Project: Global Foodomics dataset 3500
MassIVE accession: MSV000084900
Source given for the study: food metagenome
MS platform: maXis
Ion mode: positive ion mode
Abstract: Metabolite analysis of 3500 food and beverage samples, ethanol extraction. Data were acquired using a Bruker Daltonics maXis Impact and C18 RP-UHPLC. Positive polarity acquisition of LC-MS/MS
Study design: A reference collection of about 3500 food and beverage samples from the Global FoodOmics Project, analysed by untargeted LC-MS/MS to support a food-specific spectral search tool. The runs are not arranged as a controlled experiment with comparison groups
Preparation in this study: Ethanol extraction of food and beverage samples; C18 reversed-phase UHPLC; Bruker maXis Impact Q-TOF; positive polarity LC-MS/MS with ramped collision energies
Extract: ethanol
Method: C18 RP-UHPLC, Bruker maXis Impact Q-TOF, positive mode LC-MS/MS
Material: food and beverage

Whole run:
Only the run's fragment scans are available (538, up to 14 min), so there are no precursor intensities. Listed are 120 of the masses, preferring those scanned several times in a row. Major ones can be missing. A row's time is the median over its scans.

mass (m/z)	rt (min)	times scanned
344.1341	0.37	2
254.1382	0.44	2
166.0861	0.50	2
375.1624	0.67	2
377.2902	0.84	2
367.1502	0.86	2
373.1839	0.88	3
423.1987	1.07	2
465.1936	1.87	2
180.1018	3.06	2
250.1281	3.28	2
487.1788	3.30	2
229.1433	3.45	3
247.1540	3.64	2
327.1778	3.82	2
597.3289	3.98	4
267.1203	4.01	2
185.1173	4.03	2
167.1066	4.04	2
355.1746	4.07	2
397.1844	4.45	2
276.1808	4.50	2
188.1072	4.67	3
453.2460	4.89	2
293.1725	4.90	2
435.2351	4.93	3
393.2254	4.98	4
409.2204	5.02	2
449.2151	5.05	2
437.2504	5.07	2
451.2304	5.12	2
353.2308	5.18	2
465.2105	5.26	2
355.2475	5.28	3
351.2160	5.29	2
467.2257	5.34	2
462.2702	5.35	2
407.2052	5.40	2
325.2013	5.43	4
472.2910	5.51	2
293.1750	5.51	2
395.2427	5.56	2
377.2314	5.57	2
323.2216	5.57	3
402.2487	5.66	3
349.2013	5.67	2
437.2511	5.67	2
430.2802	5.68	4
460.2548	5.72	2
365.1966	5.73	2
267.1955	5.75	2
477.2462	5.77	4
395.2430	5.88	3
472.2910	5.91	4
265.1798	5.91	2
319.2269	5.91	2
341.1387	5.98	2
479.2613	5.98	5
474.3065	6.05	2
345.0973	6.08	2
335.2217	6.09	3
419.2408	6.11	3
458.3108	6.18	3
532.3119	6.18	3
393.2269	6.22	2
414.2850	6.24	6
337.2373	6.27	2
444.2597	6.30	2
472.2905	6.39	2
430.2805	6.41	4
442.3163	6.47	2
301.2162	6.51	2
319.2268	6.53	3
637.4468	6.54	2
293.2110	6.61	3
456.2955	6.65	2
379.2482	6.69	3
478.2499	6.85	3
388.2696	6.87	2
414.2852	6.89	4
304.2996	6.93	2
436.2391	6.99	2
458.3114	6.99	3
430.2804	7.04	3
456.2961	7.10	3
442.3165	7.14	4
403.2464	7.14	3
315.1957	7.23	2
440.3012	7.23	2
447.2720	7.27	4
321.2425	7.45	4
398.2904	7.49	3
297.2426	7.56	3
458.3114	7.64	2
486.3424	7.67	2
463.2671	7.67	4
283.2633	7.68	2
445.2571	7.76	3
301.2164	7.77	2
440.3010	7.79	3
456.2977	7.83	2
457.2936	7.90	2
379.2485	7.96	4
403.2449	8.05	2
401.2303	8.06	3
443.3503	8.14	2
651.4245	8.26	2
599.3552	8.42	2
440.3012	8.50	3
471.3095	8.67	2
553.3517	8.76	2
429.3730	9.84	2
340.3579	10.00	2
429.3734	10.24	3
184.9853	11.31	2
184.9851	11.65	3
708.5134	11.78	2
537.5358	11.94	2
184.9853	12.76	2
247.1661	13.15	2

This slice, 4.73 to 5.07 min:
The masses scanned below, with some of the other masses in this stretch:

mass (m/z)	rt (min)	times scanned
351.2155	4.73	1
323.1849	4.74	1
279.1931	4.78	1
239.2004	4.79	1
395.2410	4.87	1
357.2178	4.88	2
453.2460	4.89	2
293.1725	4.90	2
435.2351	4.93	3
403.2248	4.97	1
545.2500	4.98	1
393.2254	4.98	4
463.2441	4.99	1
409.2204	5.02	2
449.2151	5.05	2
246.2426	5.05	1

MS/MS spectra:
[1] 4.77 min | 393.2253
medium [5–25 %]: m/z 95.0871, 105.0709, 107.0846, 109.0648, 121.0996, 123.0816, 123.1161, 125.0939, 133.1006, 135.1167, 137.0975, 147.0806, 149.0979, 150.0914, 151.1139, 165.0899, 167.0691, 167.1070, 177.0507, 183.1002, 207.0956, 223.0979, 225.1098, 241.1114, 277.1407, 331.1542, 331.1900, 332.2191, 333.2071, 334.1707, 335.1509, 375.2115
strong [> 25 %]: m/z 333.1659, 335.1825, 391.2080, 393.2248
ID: Best ion formula, uncertain: C20H34NaO6+.
Annotated peaks:
- 107.0846 C8H11+
- 109.0648 C7H9O+
- 125.0939 C6H14NaO+
- 147.0806 C10H11O+
- 165.0899 C10H13O2+
- 167.0691 C9H11O3+
- 167.1070 C10H15O2+
- 225.1098 C10H18NaO4+
- 277.1407 C14H22NaO4+
- 333.1659 C17H26NaO5+ (loss of C3H8O)
- 333.2071 C20H29O4+
- 335.1825 C17H28NaO5+ (loss of C3H6O)
- 375.2115 C20H32NaO5+ (loss of H2O)
- 393.2248 precursor

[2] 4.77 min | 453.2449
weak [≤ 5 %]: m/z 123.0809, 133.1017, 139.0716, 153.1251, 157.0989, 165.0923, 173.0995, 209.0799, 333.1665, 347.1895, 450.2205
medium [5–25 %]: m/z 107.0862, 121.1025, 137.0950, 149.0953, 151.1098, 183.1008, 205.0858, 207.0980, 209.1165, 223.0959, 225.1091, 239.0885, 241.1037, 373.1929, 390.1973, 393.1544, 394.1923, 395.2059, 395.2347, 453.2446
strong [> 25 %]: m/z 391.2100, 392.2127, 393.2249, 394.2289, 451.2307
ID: Losses from the precursor: C2H4O2 to 393.2249. Low-mass fragments fit 107.0862 C8H11+.

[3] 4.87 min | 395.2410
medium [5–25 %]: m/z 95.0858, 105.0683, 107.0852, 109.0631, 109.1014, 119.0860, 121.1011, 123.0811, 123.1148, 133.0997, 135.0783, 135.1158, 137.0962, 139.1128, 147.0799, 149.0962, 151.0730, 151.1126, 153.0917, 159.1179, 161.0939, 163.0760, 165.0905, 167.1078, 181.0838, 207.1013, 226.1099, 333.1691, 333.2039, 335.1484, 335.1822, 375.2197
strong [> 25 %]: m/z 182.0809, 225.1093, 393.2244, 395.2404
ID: Low-mass fragments fit 153.0917 C9H13O2+, 137.0962 C9H13O+, 119.0860 C9H11+, 109.1014 C8H13+, 107.0852 C8H11+, 95.0858 C7H11+.

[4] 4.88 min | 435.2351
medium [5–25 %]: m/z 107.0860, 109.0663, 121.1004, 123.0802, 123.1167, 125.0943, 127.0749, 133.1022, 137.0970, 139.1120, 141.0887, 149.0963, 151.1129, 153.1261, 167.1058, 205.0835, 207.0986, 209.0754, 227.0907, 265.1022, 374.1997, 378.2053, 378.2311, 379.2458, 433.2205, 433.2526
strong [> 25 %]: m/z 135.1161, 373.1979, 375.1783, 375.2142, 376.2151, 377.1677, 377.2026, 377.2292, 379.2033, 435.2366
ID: Likely formula C22H36O7 ([M+Na]+, ion C22H36NaO7+).
Annotated peaks:
- 107.0860 C8H11+
- 125.0943 C6H14NaO+
- 127.0749 C7H11O2+
- 139.1120 C9H15O+
- 141.0887 C6H14NaO2+
- 167.1058 C10H15O2+
- 205.0835 C10H14NaO3+
- 207.0986 C10H16NaO3+
- 227.0907 C11H15O5+
- 373.1979 C20H30NaO5+ (loss of C2H6O2)
- 375.1783 C19H28NaO6+ (loss of C3H8O)
- 375.2142 C20H32NaO5+ (loss of C2H4O2)
- 377.2292 C20H34NaO5+ (loss of C2H2O2)
- 435.2366 precursor

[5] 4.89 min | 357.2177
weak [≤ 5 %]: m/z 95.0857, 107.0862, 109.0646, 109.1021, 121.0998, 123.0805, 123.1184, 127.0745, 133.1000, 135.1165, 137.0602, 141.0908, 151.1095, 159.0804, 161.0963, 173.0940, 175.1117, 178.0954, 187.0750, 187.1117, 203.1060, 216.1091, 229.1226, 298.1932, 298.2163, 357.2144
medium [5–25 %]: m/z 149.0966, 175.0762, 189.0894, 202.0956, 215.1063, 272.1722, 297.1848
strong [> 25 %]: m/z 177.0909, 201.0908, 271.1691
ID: Tentative formulas, best first: C21H29N2O3+ 0.42.

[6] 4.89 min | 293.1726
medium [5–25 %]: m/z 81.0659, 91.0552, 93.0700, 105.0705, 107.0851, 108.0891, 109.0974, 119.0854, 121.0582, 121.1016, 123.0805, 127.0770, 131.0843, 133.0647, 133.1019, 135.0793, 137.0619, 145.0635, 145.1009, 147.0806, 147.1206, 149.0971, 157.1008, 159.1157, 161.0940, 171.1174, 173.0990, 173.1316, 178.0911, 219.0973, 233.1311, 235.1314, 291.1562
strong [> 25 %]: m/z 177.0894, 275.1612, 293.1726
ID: Likely formula C15H26O4 ([M+Na]+, ion C15H26NaO4+).
Annotated peaks:
- 93.0700 C7H9+
- 105.0705 C8H9+
- 107.0851 C8H11+
- 119.0854 C9H11+
- 133.0647 C9H9O+
- 135.0793 C9H11O+
- 145.1009 C11H13+
- 147.0806 C10H11O+
- 157.1008 C12H13+
- 159.1157 C12H15+
- 161.0940 C9H14NaO+
- 171.1174 C13H15+
- 173.1316 C13H17+
- 177.0894 C9H14NaO2+
- 275.1612 C15H24NaO3+ (loss of H2O)
- 293.1726 precursor

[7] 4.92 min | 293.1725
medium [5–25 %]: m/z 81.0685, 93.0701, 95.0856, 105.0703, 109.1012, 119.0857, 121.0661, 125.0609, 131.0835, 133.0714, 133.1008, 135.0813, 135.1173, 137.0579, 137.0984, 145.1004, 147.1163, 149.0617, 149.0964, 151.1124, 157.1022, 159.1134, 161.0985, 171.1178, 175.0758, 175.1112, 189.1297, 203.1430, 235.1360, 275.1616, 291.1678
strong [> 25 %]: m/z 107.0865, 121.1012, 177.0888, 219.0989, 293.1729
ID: Likely formula C15H26O4 ([M+Na]+, ion C15H26NaO4+).
Annotated peaks:
- 93.0701 C7H9+
- 95.0856 C7H11+
- 105.0703 C8H9+
- 109.1012 C8H13+
- 119.0857 C9H11+
- 137.0579 C6H10NaO2+
- 145.1004 C11H13+
- 147.1163 C11H15+
- 175.1112 C12H15O+
- 177.0888 C9H14NaO2+
- 203.1430 C14H19O+
- 219.0989 C11H16NaO3+ (loss of C4H10O)
- 275.1616 C15H24NaO3+ (loss of H2O)

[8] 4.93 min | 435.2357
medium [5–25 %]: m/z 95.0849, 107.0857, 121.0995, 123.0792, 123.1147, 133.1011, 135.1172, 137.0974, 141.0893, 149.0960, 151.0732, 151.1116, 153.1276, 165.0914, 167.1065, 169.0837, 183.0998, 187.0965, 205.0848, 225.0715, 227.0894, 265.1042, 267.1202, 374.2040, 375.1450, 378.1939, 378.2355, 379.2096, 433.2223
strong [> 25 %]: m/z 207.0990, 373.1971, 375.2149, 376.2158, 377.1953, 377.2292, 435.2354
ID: Likely formula C22H36O7 ([M+Na]+, ion C22H36NaO7+).
Annotated peaks:
- 95.0849 C7H11+
- 107.0857 C8H11+
- 141.0893 C6H14NaO2+
- 151.0732 C7H12NaO2+
- 165.0914 C10H13O2+
- 167.1065 C10H15O2+
- 169.0837 C7H14NaO3+
- 183.0998 C8H16NaO3+
- 187.0965 C9H15O4+
- 205.0848 C12H13O3+
- 207.0990 C10H16NaO3+
- 227.0894 C9H16NaO5+
- 265.1042 C12H18NaO5+
- 267.1202 C12H20NaO5+
- 373.1971 C20H30NaO5+ (loss of C2H6O2)
- 377.2292 C20H34NaO5+ (loss of C2H2O2)
- 435.2354 precursor

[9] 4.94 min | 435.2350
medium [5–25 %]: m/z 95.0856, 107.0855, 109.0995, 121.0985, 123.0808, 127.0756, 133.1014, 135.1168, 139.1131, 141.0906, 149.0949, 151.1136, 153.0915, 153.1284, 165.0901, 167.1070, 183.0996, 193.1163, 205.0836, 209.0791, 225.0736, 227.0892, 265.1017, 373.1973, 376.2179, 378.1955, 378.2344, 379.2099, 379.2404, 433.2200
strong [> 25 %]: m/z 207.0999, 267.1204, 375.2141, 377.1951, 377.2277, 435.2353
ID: Likely formula C22H36O7 ([M+Na]+, ion C22H36NaO7+).
Annotated peaks:
- 95.0856 C7H11+
- 107.0855 C8H11+
- 127.0756 C7H11O2+
- 141.0906 C8H13O2+
- 153.0915 C9H13O2+
- 165.0901 C10H13O2+
- 167.1070 C10H15O2+
- 183.0996 C8H16NaO3+
- 205.0836 C10H14NaO3+
- 207.0999 C10H16NaO3+
- 209.0791 C9H14NaO4+
- 225.0736 C9H14NaO5+
- 227.0892 C9H16NaO5+
- 267.1204 C12H20NaO5+
- 373.1973 C20H30NaO5+ (loss of C2H6O2)
- 375.2141 C20H32NaO5+ (loss of C2H4O2)
- 377.2277 C20H34NaO5+ (loss of C2H2O2)
- 435.2353 precursor

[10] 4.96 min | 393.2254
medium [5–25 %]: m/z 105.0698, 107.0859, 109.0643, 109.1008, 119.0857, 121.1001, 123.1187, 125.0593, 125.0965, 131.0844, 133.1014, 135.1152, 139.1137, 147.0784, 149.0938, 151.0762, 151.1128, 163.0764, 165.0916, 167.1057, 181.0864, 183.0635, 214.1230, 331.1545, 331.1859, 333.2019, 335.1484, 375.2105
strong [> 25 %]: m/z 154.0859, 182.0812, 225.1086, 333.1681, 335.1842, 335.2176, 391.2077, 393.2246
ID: Low-mass fragments fit 165.0916 C10H13O2+, 125.0965 C8H13O+, 119.0857 C9H11+, 109.1008 C8H13+, 107.0859 C8H11+, 105.0698 C8H9+.

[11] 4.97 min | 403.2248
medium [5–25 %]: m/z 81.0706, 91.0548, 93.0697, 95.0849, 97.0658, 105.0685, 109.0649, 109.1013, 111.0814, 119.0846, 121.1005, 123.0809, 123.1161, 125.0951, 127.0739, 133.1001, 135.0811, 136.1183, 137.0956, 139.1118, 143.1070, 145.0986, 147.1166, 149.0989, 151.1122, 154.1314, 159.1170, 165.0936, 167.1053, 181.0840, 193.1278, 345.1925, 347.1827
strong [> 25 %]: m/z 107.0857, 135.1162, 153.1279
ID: Low-mass fragments fit 159.1170 C12H15+, 147.1166 C11H15+, 143.1070 C8H15O2+, 139.1118 C9H15O+, 135.0811 C9H11O+, 119.0846 C9H11+, 109.1013 C8H13+, 109.0649 C7H9O+, 107.0857 C8H11+, 95.0849 C7H11+, 93.0697 C7H9+, 91.0548 C7H7+, 81.0706 C6H9+. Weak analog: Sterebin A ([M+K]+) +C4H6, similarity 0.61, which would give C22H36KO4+.

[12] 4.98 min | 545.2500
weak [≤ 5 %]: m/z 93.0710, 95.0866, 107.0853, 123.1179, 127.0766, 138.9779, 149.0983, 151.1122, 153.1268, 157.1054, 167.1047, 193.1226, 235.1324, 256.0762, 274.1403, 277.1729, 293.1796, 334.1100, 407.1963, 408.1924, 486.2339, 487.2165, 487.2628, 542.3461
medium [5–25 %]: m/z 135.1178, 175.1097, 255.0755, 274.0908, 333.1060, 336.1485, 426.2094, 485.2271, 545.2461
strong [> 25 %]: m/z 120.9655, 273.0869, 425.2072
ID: Best ion formula, uncertain: C28H37N2O9+.
Annotated peaks:
- 255.0755 C14H11N2O3+
- 273.0869 C14H13N2O4+
- 333.1060 C16H17N2O6+
- 425.2072 C24H29N2O5+
- 485.2271 C26H33N2O7+ (loss of C2H4O2)
- 545.2461 precursor

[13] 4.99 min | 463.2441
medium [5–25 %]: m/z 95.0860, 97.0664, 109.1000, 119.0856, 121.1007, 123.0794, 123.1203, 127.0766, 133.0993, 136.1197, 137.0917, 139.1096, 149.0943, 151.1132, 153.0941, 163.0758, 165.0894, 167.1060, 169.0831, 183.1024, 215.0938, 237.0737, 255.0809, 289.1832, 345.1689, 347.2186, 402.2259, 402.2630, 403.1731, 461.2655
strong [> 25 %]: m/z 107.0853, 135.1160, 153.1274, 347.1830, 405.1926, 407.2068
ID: Low-mass fragments fit 119.0856 C9H11+, 107.0853 C8H11+, 95.0860 C7H11+. Tentative formulas, best first: C24H35N2O7+ 0.23.

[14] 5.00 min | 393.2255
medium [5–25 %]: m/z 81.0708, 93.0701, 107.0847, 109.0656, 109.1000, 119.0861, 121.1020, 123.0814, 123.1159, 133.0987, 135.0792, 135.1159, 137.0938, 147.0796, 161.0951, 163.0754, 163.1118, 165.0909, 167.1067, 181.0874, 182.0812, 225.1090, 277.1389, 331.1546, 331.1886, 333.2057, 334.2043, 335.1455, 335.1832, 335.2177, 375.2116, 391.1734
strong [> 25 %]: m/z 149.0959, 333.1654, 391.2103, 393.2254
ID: Low-mass fragments fit 163.1118 C11H15O+, 119.0861 C9H11+, 109.0656 C7H9O+, 107.0847 C8H11+, 93.0701 C7H9+. Tentative formulas, best first: C20H34NaO6+ 0.45.

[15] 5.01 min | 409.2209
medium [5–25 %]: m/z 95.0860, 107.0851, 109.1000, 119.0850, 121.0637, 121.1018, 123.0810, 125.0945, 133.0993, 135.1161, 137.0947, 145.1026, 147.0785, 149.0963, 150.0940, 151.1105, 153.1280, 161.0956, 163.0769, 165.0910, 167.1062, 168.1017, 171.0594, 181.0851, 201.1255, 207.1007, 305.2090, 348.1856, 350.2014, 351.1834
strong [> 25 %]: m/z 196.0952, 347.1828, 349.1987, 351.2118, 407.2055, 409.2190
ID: Likely formula C20H34O7 ([M+Na]+, ion C20H34NaO7+).
Annotated peaks:
- 95.0860 C7H11+
- 107.0851 C8H11+
- 119.0850 C9H11+
- 121.0637 C8H9O+
- 147.0785 C8H12NaO+
- 161.0956 C11H13O+
- 165.0910 C10H13O2+
- 167.1062 C10H15O2+
- 181.0851 C10H13O3+
- 201.1255 C12H18NaO+
- 207.1007 C12H15O3+
- 349.1987 C18H30NaO5+ (loss of C2H4O2)
- 351.2118 C18H32NaO5+ (loss of C2H2O2)
- 409.2190 precursor

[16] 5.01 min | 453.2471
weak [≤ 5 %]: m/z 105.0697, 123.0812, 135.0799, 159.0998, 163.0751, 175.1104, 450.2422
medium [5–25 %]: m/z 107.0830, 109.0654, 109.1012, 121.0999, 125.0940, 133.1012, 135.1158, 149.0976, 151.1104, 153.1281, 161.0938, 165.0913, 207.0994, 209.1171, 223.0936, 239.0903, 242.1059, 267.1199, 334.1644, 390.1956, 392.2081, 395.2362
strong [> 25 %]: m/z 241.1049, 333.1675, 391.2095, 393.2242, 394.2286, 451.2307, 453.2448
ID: Best ion formula, uncertain: C22H38NaO8+. This ion alone may not settle the call.
Annotated peaks:
- 105.0697 C8H9+
- 109.0654 C7H9O+
- 109.1012 C8H13+
- 125.0940 C6H14NaO+
- 135.0799 C9H11O+
- 161.0938 C9H14NaO+
- 163.0751 C10H11O2+
- 165.0913 C10H13O2+
- 207.0994 C10H16NaO3+
- 209.1171 C12H17O3+
- 223.0936 C10H16NaO4+
- 239.0903 C12H15O5+
- 241.1049 C10H18NaO5+
- 267.1199 C12H20NaO5+
- 393.2242 C20H34NaO6+ (loss of C2H4O2)
- 453.2448 precursor

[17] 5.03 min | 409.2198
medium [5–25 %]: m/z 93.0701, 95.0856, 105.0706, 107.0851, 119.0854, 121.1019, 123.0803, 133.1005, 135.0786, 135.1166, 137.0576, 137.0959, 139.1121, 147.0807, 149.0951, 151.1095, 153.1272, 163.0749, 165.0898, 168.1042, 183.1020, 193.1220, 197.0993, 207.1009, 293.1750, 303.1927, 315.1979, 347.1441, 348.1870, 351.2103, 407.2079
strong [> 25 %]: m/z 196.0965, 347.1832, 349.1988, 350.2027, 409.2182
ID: Likely formula C20H34O7 ([M+Na]+, ion C20H34NaO7+).
Annotated peaks:
- 93.0701 C7H9+
- 95.0856 C7H11+
- 105.0706 C8H9+
- 107.0851 C8H11+
- 119.0854 C9H11+
- 135.0786 C7H12NaO+
- 137.0576 C6H10NaO2+
- 137.0959 C9H13O+
- 139.1121 C9H15O+
- 147.0807 C10H11O+
- 163.0749 C10H11O2+
- 165.0898 C10H13O2+
- 183.1020 C10H15O3+
- 193.1220 C12H17O2+
- 207.1009 C12H15O3+
- 293.1750 C17H25O4+
- 303.1927 C17H28NaO3+
- 349.1988 C18H30NaO5+ (loss of C2H4O2)
- 409.2182 precursor

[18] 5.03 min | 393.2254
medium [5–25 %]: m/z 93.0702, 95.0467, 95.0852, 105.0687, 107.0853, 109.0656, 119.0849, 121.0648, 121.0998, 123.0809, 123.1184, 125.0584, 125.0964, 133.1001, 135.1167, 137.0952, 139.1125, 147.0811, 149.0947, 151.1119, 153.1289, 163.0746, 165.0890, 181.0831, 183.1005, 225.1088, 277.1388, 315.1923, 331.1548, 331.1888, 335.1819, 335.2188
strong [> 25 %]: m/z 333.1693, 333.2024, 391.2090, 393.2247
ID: Losses from the precursor: C2H4O2 to 333.2024. Low-mass fragments fit 139.1125 C9H15O+, 125.0964 C8H13O+, 121.0648 C8H9O+, 119.0849 C9H11+, 109.0656 C7H9O+, 107.0853 C8H11+, 95.0852 C7H11+, 93.0702 C7H9+.

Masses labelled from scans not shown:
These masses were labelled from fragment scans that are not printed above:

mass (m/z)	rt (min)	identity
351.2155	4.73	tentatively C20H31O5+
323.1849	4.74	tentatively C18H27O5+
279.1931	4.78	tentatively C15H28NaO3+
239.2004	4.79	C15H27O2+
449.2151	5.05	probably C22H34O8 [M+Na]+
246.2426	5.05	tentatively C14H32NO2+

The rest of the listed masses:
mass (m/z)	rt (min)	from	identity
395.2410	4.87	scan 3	unknown
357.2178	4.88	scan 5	unknown
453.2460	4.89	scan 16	tentatively C22H38NaO8+
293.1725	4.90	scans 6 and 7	probably C15H26O4 [M+Na]+
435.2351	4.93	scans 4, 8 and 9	probably C22H36O7 [M+Na]+
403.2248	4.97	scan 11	unknown
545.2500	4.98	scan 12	tentatively C28H37N2O9+
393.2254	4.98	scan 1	tentatively C20H34NaO6+
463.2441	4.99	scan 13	unknown
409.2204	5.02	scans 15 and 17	probably C20H34O7 [M+Na]+